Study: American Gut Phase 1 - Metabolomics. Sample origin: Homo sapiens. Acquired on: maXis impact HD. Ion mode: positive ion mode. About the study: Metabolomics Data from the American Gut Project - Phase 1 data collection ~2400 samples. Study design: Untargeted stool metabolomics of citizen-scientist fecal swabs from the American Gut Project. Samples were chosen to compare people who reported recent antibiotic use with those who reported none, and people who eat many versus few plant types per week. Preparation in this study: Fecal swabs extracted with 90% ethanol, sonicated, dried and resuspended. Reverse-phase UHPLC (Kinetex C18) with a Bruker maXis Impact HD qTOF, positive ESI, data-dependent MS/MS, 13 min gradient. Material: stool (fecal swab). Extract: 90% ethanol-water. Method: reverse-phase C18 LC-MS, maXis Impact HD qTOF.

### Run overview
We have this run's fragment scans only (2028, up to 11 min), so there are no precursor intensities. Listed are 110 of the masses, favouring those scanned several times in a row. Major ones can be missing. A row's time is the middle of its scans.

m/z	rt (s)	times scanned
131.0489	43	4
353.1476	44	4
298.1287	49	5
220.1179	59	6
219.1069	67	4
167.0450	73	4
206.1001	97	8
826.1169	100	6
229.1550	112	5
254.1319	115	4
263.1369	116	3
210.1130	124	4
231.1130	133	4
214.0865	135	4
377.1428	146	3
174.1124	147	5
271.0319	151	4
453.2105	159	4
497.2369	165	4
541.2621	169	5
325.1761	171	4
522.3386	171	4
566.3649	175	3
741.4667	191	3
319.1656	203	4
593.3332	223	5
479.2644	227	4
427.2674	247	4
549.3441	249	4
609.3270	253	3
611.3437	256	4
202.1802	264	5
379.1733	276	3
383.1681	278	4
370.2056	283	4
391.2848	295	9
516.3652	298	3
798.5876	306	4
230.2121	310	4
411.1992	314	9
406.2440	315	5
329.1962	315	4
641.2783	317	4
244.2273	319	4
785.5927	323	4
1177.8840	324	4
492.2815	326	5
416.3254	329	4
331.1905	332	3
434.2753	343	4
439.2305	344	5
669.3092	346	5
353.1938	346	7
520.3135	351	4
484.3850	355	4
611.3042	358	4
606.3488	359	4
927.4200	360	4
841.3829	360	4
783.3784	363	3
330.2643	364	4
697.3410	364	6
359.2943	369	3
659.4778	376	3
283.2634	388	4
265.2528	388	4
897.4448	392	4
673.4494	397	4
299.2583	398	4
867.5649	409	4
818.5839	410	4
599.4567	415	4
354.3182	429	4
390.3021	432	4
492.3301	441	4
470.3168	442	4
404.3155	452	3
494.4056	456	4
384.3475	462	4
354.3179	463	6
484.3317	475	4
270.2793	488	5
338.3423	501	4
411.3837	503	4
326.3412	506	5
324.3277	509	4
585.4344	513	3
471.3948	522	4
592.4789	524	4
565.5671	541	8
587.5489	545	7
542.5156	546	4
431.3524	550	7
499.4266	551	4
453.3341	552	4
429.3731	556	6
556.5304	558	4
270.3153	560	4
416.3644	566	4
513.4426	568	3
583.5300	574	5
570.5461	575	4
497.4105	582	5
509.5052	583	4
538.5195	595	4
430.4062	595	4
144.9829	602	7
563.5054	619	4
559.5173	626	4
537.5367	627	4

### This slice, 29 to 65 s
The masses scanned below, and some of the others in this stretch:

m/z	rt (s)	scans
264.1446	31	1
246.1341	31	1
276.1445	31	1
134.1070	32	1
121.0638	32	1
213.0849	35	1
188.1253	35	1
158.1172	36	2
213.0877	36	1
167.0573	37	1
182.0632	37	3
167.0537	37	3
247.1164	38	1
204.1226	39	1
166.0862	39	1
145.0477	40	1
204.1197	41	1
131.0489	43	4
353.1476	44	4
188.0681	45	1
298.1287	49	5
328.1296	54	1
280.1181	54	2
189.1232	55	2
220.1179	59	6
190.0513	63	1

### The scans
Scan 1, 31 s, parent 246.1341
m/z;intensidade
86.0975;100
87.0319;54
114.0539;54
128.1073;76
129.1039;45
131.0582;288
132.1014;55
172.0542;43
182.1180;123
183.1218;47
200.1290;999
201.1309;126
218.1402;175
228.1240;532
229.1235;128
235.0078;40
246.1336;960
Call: Ion formula C11H20NO5+; adduct and structure open. Estimated probability 1.00.
Peaks: 114.0539 = C5H8NO2+ | 128.1073 = C7H14NO+ | 132.1014 = C6H14NO2+ | 182.1180 = C10H16NO2+ (CH2O2 + H2O lost) | 200.1290 = C10H18NO3+ (CH2O2 lost) | 228.1240 = C11H18NO4+ (H2O lost) | 246.1336 = precursor

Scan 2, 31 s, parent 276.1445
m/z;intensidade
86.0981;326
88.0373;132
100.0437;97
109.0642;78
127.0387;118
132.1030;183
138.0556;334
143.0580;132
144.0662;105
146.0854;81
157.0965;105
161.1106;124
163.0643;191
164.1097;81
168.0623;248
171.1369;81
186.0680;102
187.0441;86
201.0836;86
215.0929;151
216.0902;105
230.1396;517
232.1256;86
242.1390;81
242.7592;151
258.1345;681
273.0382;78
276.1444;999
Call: Ion formula C12H22NO6+; adduct and structure open.

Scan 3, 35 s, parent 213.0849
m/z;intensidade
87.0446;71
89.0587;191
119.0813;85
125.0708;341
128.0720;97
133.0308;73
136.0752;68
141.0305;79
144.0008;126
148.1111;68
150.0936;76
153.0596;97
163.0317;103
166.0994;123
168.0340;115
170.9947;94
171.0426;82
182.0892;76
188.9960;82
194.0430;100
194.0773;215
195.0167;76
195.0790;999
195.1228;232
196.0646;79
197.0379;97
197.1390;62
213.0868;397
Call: Fragments with one fitting formula: 136.0752 C8H10NO+, 125.0708 C6H9N2O+, 119.0813 C4H11N2O2+, 87.0446 C4H7O2+. No confident formula. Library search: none.

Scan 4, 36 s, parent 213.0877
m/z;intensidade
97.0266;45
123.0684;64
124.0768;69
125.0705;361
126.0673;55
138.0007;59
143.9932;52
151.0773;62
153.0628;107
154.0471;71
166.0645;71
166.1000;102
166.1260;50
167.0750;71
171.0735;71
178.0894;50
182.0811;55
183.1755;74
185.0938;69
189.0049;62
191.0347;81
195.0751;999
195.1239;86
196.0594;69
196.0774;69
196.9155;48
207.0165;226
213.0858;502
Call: Ion formula probably C9H13N2O4+. This spectrum alone may not be enough to confirm it.

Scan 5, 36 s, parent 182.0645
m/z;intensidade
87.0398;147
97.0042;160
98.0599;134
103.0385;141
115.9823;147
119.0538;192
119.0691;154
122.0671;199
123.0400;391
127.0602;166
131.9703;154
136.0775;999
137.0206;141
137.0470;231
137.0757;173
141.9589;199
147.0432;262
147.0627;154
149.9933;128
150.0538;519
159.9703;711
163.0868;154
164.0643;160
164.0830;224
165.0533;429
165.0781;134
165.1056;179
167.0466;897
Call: Fragments with one fitting formula: 103.0385 C4H7O3+, 98.0599 C5H8NO+. No confident formula. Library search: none.

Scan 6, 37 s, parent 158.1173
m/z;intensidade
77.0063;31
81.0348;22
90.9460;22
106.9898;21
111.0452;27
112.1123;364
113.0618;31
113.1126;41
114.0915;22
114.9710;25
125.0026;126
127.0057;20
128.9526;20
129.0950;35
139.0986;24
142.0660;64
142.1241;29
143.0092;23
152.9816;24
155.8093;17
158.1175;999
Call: Ion formula probably C8H16NO2+. Estimated probability 0.54.
Peaks: 112.1123 = C7H14N+ (CH2O2 lost) | 114.0915 = C6H12NO+ (C2H4O lost) | 158.1175 = precursor

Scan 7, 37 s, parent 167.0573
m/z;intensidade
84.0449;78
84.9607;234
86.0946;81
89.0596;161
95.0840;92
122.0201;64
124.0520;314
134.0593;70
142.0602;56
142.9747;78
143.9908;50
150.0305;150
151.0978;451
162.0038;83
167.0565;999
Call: Ion C6H7N4O2+, likely [M+H]+ of C6H6N4O2; structure open.

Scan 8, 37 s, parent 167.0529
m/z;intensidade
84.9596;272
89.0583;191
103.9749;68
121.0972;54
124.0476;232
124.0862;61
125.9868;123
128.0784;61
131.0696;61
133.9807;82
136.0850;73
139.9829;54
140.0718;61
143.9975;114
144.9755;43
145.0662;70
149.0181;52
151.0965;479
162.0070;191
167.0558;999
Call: Precursor loses HNCO to 124.0476. No confident formula. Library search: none.

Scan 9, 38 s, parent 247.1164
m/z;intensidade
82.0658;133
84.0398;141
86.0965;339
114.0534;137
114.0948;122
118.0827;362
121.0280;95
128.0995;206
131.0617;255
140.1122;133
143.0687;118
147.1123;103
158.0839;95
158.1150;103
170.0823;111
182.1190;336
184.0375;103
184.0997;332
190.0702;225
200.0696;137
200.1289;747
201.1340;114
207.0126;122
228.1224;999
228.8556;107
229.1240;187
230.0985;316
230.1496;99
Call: Fragments with one fitting formula: 86.0965 C5H12N+. Commonly read as 86.0965 (leucine or isoleucine immonium), though other structures fit. No confident formula. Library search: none.

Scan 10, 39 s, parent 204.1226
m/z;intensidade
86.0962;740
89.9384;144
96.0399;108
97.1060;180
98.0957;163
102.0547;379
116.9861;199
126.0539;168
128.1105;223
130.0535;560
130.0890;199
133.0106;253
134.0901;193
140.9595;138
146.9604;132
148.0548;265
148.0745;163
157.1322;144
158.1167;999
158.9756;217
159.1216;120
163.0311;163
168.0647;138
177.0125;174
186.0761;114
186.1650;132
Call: Ion formula probably C9H18NO4+.

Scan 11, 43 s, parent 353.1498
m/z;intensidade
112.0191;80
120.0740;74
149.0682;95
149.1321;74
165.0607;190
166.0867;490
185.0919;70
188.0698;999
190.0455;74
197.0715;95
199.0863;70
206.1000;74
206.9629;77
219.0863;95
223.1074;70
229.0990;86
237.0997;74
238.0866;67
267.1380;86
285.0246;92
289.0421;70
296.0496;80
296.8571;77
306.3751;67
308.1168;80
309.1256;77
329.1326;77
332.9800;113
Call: Ion formula C20H21N2O4+; adduct and structure open. Estimated probability 0.93.
Peaks: 166.0867 = C9H12NO2+ | 185.0919 = C8H13N2O3+ | 188.0698 = C11H10NO2+ | 197.0715 = C12H9N2O+ | 199.0863 = C12H11N2O+ | 223.1074 = C11H15N2O3+ | 238.0866 = C15H12NO2+ | 267.1380 = C18H19O2+ (C2H2N2O2 lost)

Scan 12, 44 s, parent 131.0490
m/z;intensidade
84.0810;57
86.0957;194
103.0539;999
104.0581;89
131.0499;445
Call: Precursor loses CO to 103.0539. Fragments with one fitting formula: 103.0539 C8H7+, 84.0810 C5H10N+. No confident formula. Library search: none.

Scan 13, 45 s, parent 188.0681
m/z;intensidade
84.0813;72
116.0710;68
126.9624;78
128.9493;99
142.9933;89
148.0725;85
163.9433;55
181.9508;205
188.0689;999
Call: Ion formula C9H11NNaO2+; adduct and structure open. Another ion of the same compound would help confirm this.

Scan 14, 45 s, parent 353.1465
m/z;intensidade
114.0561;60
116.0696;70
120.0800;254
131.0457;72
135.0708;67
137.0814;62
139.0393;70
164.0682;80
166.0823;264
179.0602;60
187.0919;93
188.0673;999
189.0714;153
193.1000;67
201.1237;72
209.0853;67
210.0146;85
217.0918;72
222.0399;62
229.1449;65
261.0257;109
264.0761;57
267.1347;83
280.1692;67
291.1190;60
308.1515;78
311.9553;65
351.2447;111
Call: Ion formula probably C18H22N2NaO4+. This scan alone may not settle the call. Estimated probability 0.66.
Peaks: 116.0696 = C5H10NO2+ | 120.0800 = C8H10N+ | 131.0457 = C4H7N2O3+ | 137.0814 = C5H13O4+ | 139.0393 = C7H7O3+ | 164.0682 = C7H11NNaO2+ | 179.0602 = C12H7N2+ | 188.0673 = C9H11NNaO2+ | 201.1237 = C9H17N2O3+

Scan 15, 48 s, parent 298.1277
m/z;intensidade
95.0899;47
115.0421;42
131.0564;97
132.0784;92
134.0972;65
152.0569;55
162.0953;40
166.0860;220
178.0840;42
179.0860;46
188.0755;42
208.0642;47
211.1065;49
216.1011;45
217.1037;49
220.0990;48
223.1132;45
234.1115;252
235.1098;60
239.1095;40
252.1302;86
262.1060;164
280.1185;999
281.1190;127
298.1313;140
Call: Ion C14H20NO6+, likely [M+H]+ of C14H19NO6; structure open. This scan alone may not settle the call. Estimated probability 0.91.
Peaks: 134.0972 = C9H12N+ | 166.0860 = C9H12NO2+ | 216.1011 = C13H14NO2+ | 234.1115 = C13H16NO3+ (CH2O2 + H2O lost) | 280.1185 = C14H18NO5+ (H2O lost) | 298.1313 = precursor
Ranked candidates for C14H19NO6 [M+H]+: O=C(O)C(Cc1ccccc1)NCC1(O)OCC(O)C1O (0.20) | O=C(O)C(Cc1ccccc1)NCC(=O)C(O)C(O)CO (0.09) | other (0.71)

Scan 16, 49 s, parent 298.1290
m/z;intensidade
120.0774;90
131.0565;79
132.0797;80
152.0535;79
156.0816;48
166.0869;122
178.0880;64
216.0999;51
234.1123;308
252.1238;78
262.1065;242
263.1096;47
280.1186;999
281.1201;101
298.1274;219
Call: Ion C14H20NO6+, likely [M+H]+ of C14H19NO6; structure open. Estimated probability 0.94.
Peaks: 156.0816 = C11H10N+ | 166.0869 = C9H12NO2+ | 234.1123 = C13H16NO3+ (CH2O2 + H2O lost) | 252.1238 = C13H18NO4+ (CH2O2 lost) | 262.1065 = C14H16NO4+ (2 H2O lost) | 280.1186 = C14H18NO5+ (H2O lost) | 298.1274 = precursor
Ranked candidates for C14H19NO6 [M+H]+: O=C(O)C(Cc1ccccc1)NCC1(O)OCC(O)C1O (0.24) | O=C(O)C(Cc1ccccc1)NCC(=O)C(O)C(O)CO (0.19) | other (0.57)

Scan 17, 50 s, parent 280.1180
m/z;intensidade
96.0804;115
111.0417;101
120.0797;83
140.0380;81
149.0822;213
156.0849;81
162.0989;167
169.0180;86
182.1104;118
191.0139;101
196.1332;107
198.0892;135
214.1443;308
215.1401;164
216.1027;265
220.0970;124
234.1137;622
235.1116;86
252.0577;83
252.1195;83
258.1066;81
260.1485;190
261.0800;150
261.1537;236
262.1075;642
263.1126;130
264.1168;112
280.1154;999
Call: Precursor loses H2O to 262.1075, C2H4O2 to 220.0970, CH2O2 + H2O to 216.1027. Fragments with one fitting formula: 149.0822 C7H9N4+, 96.0804 C6H10N+. No confident formula. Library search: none.

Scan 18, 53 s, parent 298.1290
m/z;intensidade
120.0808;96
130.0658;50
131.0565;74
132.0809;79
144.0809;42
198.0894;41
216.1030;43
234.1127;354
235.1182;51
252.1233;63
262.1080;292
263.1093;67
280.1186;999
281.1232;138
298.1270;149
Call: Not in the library, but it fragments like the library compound (O=CC(NC(Cc1ccccc1)C(=O)O)C(O)C(O)C(O)CO) offset by -30.0106 = -CH2O. (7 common, 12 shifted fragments) Likely C14H19NO6, observed as [M+H]+. The scaffold is a hypothesis.
Peaks: 120.0808 = C8H10N+ | 130.0658 = C9H8N+ | 132.0809 = C9H10N+ | 144.0809 = C10H10N+ | 234.1127 = C13H16NO3+ (CH2O2 + H2O lost) | 252.1233 = C13H18NO4+ (CH2O2 lost) | 262.1080 = C14H16NO4+ (2 H2O lost) | 280.1186 = C14H18NO5+ (H2O lost)

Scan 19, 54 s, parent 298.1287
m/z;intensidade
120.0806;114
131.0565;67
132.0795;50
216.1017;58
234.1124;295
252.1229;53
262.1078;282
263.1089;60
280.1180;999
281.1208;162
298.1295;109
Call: Ion C14H20NO6+, likely [M+H]+ of C14H19NO6; structure open. Estimated probability 0.96.
Peaks: 120.0806 = C8H10N+ | 216.1017 = C13H14NO2+ | 234.1124 = C13H16NO3+ (CH2O2 + H2O lost) | 252.1229 = C13H18NO4+ (CH2O2 lost) | 262.1078 = C14H16NO4+ (2 H2O lost) | 280.1180 = C14H18NO5+ (H2O lost) | 298.1295 = precursor
Ranked candidates for C14H19NO6 [M+H]+: O=C(O)C(Cc1ccccc1)NCC1(O)OCC(O)C1O (0.24) | O=C(O)C(Cc1ccccc1)NCC(=O)C(O)C(O)CO (0.19) | other (0.57)

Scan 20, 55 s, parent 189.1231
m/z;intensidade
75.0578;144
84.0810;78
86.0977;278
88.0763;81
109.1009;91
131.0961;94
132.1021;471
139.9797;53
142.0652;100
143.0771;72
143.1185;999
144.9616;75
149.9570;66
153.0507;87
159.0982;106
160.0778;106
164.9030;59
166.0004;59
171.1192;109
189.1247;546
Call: [M+H]+ of C8H16N2O3; probably Gly-Leu, CC(C)CC(NC(=O)CN)C(=O)O or a near isomer. This scan alone may not settle the call. Estimated probability 0.73.
Peaks: 84.0810 = C5H10N+ | 88.0763 = C4H10NO+ | 132.1021 = C6H14NO2+ (C2H3NO lost) | 143.1185 = C7H15N2O+ (CH2O2 lost) | 189.1247 = precursor

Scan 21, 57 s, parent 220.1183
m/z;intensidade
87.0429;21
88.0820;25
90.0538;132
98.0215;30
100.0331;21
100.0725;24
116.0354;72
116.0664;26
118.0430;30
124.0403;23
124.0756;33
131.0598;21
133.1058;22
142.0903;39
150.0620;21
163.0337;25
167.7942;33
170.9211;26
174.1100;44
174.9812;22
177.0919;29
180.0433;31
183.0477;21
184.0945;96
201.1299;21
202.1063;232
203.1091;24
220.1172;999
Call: Ion formula C9H18NO5+; adduct and structure open.

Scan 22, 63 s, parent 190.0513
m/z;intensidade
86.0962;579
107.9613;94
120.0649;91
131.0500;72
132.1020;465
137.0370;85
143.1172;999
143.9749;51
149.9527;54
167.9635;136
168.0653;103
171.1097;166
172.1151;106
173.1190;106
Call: Fragments with one fitting formula: 86.0962 C5H12N+. Commonly read as 86.0962 (leucine or isoleucine immonium), though other structures fit. No confident formula. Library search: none.

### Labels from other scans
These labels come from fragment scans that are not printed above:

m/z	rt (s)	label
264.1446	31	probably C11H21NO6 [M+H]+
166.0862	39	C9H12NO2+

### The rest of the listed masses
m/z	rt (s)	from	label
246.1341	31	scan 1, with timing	probably [M+H-H2O]+ of the molecule that gives 264.1446 (C11H21NO6)
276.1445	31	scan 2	probably C12H22NO6+
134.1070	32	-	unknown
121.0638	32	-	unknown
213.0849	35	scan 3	unknown
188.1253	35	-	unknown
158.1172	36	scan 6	tentatively C8H16NO2+
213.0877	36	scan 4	tentatively C9H13N2O4+
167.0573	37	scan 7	probably C6H6N4O2 [M+H]+
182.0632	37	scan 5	unknown
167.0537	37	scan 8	unknown
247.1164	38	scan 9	unknown
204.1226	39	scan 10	tentatively C9H18NO4+
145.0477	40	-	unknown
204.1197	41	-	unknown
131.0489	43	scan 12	unknown
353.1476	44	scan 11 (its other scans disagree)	C20H21N2O4+
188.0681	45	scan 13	probably C9H11NNaO2+
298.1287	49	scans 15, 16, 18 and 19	probably C14H19NO6 [M+H]+
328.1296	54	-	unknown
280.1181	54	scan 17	unknown
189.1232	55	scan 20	likely Gly-Leu or an isomer, C8H16N2O3 [M+H]+
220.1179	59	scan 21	probably C9H18NO5+
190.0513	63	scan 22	unknown

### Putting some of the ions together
- At 31 s, 2 masses probably come from one molecule, C11H21NO6: 264.1446 [M+H]+ and 246.1341 [M+H-H2O]+.